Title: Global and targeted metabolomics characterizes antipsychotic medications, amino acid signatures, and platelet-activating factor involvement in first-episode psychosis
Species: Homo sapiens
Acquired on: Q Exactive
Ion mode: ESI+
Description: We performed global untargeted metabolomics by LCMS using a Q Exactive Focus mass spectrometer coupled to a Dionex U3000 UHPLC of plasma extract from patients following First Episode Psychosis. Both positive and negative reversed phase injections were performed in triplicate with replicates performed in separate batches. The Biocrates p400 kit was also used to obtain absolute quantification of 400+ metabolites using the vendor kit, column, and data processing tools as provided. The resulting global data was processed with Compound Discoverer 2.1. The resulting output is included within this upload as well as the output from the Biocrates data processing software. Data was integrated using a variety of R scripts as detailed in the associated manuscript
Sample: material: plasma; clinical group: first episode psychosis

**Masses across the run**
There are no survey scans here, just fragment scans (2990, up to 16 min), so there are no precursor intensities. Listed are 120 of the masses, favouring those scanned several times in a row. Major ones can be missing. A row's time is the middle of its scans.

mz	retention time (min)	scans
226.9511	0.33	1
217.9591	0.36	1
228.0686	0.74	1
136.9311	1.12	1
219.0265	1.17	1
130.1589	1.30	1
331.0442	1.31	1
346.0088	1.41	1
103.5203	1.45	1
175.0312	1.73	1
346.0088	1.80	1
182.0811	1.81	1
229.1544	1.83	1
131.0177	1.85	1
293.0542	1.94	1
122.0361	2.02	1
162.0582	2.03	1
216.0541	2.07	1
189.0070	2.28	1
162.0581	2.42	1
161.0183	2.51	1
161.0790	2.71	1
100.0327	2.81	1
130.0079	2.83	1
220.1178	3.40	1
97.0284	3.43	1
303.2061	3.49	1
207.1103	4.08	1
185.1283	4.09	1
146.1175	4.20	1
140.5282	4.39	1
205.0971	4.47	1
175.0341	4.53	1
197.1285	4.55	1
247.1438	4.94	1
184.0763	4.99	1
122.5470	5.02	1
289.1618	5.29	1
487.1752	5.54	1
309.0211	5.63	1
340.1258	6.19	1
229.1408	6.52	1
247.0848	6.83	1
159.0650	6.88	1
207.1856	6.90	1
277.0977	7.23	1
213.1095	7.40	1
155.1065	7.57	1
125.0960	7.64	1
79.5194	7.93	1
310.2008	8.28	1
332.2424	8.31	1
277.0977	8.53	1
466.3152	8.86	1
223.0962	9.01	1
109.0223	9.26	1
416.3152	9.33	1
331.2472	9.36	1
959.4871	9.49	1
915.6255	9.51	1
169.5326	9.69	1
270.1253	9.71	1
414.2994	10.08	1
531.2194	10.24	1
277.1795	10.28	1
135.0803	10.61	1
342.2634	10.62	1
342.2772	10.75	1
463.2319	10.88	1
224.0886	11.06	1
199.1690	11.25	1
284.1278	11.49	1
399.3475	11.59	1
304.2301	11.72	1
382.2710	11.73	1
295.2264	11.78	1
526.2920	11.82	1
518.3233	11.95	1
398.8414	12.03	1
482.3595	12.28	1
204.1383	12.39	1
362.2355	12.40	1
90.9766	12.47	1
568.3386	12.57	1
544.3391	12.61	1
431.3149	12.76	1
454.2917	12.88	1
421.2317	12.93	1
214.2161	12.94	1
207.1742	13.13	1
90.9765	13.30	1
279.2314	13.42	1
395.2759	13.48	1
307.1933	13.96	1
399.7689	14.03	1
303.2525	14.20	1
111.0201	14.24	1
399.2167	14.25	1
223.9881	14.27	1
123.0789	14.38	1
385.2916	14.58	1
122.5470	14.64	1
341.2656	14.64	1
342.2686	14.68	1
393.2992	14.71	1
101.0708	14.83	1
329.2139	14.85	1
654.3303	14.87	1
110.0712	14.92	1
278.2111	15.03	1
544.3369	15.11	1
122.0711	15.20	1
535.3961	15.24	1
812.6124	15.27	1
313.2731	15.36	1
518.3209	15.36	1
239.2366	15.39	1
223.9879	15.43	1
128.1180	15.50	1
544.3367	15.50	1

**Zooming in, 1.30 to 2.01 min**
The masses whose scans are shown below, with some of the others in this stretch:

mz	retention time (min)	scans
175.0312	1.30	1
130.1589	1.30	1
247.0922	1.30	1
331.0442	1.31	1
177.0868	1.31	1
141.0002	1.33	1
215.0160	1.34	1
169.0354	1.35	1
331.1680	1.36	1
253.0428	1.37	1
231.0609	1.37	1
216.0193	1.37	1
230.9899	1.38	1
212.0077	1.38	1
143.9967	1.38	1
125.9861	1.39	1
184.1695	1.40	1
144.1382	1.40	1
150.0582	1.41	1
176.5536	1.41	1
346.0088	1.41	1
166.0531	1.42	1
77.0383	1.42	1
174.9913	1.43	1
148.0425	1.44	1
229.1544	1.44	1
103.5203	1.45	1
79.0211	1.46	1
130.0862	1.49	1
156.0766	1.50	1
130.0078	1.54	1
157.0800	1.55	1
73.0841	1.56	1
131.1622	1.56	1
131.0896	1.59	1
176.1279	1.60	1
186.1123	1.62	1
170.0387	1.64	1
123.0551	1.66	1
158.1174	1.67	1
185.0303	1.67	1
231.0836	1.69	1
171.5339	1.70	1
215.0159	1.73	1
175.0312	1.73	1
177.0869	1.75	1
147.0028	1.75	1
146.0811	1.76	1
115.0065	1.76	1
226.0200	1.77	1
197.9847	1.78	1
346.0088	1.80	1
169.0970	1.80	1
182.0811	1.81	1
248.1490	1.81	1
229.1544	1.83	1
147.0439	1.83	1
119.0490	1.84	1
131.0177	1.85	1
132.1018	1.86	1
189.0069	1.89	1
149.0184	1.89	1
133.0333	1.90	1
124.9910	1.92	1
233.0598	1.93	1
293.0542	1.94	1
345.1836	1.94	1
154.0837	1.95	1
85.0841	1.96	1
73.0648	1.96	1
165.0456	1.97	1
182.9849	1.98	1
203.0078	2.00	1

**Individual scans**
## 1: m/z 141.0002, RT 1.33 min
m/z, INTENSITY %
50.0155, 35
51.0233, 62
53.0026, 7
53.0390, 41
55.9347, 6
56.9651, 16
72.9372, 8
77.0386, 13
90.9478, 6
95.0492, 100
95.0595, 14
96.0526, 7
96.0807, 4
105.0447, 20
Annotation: The ion is C6H5O2S+. (p = 1.00) Likely class: Benzene and substituted derivatives.

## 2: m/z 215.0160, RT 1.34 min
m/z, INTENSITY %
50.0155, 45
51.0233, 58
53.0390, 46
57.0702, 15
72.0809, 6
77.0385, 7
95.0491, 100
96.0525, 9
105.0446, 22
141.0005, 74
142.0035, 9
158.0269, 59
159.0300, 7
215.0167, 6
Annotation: Small ions: 77.0385 C6H5+, 51.0233 C4H3+.

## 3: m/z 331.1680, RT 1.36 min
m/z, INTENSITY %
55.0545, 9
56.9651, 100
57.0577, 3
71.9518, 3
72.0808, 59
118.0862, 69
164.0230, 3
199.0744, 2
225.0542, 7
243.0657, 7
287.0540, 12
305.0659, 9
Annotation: Small ions: 118.0862 C5H12NO2+, 72.0808 C4H10N+, 55.0545 C4H7+.

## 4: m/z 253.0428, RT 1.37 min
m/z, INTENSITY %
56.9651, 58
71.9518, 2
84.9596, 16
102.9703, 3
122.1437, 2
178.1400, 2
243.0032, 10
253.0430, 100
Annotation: The ion is C8H10N2NaO6+. Another ion of the same compound would help confirm this.

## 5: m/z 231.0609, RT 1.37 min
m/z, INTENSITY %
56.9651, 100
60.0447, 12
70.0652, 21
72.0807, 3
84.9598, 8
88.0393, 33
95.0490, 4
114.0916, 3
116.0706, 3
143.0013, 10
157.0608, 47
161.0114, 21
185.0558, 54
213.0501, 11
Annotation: Precursor loses H2O to 213.0501, CH2O2 to 185.0558, C2H2O3 to 157.0608. The ion is C8H11N2O6+. (p = 0.97)

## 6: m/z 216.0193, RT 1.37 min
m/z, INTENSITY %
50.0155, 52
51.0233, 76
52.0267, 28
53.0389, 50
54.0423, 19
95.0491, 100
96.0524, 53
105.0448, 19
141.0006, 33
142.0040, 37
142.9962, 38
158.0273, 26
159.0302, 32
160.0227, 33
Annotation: Small ions: 53.0389 C4H5+, 51.0233 C4H3+.

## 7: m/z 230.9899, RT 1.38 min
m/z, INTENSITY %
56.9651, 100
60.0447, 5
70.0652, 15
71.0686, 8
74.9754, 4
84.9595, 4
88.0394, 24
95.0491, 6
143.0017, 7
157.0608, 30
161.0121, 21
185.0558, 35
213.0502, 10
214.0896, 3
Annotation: Unassigned.

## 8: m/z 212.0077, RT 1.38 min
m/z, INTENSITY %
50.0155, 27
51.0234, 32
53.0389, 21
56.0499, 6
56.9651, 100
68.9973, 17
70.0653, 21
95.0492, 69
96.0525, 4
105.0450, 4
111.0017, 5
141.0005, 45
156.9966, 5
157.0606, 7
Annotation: No annotation.

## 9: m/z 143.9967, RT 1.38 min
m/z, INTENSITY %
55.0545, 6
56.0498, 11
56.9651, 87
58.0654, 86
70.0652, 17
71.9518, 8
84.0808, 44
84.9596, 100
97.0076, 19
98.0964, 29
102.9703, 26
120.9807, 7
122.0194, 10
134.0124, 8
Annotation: Unknown.

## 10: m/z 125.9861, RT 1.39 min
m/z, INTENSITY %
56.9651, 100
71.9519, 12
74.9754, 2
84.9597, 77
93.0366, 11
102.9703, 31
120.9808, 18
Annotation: Reads as inorganic or metal-containing ion. (p = 0.80)

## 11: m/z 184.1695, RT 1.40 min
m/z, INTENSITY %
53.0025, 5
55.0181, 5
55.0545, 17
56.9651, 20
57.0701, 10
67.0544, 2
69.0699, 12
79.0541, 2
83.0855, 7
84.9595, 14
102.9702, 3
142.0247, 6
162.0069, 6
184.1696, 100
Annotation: Assigned product ions: 69.0699 C5H9+, 55.0545 C4H7+. Ion formula probably C11H22NO+. (p = 0.67)

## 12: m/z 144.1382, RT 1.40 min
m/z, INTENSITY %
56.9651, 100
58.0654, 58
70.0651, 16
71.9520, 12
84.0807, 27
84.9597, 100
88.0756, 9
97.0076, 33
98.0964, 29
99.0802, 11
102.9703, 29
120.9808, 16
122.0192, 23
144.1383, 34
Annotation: Precursor loses C2H7N to 99.0802, C2H6O to 98.0964. Ion formula probably C8H18NO+. The call may need more than this one scan.

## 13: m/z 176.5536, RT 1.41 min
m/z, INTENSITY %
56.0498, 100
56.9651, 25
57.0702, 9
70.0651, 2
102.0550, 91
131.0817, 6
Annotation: Unassigned.

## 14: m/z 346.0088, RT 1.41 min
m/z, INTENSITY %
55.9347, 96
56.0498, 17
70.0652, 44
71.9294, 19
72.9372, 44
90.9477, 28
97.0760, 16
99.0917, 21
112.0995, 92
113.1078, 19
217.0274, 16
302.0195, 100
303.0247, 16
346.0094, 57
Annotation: Likely iron adduct ion: FeC10H14N2O8+. (p = 0.67)

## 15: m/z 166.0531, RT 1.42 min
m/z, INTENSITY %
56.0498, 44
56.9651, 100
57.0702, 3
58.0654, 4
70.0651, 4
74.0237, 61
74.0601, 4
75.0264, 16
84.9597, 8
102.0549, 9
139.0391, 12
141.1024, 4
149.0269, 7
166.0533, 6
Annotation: Fragment formulas: 149.0269 C5H9O3S+, 102.0549 C4H8NO2+, 74.0237 C2H4NO2+, 70.0651 C4H8N+, 56.0498 C3H6N+. The ion is C5H12NO3S+.

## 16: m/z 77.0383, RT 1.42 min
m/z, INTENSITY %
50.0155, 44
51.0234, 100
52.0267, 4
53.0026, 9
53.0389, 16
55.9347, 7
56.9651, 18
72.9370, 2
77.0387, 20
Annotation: [M+H-H2O]+ of C6H6O; best candidate, uncertain: Phenol, Oc1ccccc1. (p = 0.68).
Structure candidates for C6H6O [M+H-H2O]+, most likely first:
- Phenol, Oc1ccccc1 (68%)
- not listed (32%)

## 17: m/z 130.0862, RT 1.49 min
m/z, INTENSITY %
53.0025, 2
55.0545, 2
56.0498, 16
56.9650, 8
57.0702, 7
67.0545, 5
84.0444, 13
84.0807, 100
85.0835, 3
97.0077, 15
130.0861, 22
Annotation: The ion is C6H12NO2+. (p = 1.00)

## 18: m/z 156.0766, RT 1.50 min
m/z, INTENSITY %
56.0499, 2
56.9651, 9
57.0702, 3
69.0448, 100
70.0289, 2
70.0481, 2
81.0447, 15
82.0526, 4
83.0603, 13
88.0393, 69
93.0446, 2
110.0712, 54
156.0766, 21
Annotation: Level 2: 3-(1-Pyrazolyl)-alanine | C6H9N3O2 | [M+H]+ | NC(Cn1cccn1)C(=O)O

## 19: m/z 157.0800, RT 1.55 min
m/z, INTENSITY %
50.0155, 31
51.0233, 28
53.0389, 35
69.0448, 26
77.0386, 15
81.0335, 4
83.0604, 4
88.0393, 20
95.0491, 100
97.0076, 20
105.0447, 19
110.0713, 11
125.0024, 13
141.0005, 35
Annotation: Ion formula probably C6H10N3O2+. What was isolated is the M+1 isotope of that ion.

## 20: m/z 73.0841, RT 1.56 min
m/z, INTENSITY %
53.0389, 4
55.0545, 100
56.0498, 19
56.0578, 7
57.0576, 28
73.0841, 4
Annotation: Likely formula C4H9N ([M+H]+, ion C4H10N+). What was isolated is the M+1 isotope of that ion. (p = 0.92)

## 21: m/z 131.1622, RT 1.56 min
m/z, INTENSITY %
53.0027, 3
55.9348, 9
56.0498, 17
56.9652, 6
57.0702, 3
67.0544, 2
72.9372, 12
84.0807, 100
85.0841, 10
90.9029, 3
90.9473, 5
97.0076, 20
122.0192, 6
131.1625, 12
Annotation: Ion formula probably C8H20N+. What was isolated is the M+1 isotope of that ion.

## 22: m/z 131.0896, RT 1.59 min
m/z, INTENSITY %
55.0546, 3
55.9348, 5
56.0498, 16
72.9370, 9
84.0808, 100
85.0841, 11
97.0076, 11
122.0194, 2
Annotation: Likely formula C6H11NO2 ([M+H]+, ion C6H12NO2+). What was isolated is the M+1 isotope of that ion. (p = 0.91)

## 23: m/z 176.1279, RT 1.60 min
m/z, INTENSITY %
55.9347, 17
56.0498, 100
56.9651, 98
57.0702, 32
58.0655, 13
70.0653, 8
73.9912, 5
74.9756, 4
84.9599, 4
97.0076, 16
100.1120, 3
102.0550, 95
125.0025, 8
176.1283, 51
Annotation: Likely formula C8H17NO3 ([M+H]+, ion C8H18NO3+). (p = 0.95)

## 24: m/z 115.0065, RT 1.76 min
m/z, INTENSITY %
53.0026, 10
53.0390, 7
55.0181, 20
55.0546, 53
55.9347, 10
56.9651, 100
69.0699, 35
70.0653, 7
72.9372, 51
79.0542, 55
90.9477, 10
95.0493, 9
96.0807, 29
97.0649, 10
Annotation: No confident match or formula.

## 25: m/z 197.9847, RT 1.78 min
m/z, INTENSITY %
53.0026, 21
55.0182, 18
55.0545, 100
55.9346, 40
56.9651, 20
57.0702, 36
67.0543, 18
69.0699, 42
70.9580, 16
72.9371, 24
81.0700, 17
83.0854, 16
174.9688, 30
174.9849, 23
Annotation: Precursor loses C2H8NO4P to 56.9651. Small ions: 55.0182 C3H3O+.

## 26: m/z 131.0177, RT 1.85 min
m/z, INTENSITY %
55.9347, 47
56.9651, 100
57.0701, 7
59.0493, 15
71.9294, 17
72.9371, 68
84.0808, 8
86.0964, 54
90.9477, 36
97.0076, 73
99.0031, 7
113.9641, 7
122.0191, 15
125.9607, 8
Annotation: Small ions: 59.0493 C3H7O+.

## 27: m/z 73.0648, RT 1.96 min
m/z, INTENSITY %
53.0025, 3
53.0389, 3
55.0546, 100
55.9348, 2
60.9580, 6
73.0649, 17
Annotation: Precursor loses H2O to 55.0546. Likely formula C4H8O ([M+H]+, ion C4H9O+). (p = 0.95).
Structure candidates for C4H8O [M+H]+, most likely first:
- Tetrahydrofuran, C1CCOC1 (34%)
- Butanone, CCC(C)=O (8%)
- 2-methylpropanal, CC(C)C=O (6%)
- Cyclobutanol, OC1CCC1 (3%)
- not listed (49%)

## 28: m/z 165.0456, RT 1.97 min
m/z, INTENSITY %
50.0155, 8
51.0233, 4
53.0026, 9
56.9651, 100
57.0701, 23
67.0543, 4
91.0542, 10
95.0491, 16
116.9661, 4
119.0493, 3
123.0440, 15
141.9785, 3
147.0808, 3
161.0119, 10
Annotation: Small ions: 91.0542 C7H7+.

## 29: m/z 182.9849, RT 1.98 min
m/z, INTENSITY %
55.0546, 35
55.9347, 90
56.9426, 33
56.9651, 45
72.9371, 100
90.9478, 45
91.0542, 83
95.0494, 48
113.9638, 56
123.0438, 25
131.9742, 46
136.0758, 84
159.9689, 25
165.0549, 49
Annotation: Reads as inorganic or metal-containing ion. A better scan would help confirm this. (p = 0.78)

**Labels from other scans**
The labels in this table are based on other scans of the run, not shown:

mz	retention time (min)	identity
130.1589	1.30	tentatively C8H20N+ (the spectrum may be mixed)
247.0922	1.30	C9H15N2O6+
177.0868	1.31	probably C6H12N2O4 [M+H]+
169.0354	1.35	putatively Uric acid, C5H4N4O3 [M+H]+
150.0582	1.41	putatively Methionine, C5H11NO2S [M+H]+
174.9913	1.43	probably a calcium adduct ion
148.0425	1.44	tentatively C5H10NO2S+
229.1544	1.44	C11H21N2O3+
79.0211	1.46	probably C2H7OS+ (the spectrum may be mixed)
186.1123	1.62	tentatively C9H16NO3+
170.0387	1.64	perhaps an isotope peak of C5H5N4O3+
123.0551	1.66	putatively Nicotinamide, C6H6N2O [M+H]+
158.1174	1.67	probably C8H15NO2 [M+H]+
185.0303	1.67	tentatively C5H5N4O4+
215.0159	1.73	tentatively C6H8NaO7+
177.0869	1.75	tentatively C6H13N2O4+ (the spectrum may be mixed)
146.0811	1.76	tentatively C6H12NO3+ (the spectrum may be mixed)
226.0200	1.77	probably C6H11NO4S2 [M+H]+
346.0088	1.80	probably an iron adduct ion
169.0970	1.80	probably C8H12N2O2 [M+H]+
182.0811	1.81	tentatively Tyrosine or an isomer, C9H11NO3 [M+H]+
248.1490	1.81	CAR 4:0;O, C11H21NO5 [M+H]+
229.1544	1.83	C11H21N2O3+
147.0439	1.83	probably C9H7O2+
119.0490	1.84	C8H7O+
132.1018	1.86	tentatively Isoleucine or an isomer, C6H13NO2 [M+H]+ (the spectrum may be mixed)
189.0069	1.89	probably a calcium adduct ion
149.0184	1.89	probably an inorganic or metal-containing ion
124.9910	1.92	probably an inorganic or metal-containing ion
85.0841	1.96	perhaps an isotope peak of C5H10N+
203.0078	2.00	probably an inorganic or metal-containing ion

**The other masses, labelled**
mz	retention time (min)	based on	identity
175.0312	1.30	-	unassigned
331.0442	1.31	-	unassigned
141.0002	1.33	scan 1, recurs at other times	C6H5O2S+ (perhaps background, or a peak's tail)
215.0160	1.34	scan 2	unassigned
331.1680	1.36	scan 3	unassigned
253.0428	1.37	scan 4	probably C8H10N2NaO6+
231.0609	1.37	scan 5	C8H11N2O6+
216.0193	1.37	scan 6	unassigned
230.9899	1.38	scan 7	unassigned
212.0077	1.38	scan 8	unassigned
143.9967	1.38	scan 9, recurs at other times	unassigned (perhaps background, or a peak's tail)
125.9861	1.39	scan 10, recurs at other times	probably an inorganic or metal-containing ion (perhaps background, or a peak's tail)
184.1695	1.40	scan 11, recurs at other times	tentatively C11H22NO+ (perhaps background, or a peak's tail)
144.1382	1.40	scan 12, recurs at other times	tentatively C8H18NO+ (perhaps background, or a peak's tail)
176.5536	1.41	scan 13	unassigned
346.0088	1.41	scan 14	probably an iron adduct ion
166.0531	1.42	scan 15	probably C5H12NO3S+
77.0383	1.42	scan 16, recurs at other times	tentatively Phenol, C6H6O [M+H-H2O]+ (perhaps background, or a peak's tail)
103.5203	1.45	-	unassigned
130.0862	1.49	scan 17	C6H12NO2+
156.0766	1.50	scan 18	putatively 3-(1-Pyrazolyl)-alanine, C6H9N3O2 [M+H]+
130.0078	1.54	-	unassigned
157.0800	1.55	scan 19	perhaps an isotope peak of C6H10N3O2+
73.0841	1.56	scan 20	perhaps an isotope peak of C4H10N+
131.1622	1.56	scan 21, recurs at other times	perhaps an isotope peak of C8H20N+ (perhaps background, or a peak's tail)
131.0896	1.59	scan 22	perhaps an isotope peak of C6H12NO2+
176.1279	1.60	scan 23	probably C8H17NO3 [M+H]+
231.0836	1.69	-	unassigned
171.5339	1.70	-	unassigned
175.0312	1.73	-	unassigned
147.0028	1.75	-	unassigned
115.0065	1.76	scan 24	unassigned
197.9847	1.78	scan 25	unassigned
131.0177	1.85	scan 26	unassigned
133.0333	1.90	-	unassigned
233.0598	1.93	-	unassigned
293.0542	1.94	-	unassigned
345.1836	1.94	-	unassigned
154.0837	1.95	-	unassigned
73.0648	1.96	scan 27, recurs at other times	probably C4H8O [M+H]+ (perhaps background, or a peak's tail)
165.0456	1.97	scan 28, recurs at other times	unassigned (perhaps background, or a peak's tail)
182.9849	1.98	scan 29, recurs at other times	probably an inorganic or metal-containing ion (perhaps background, or a peak's tail)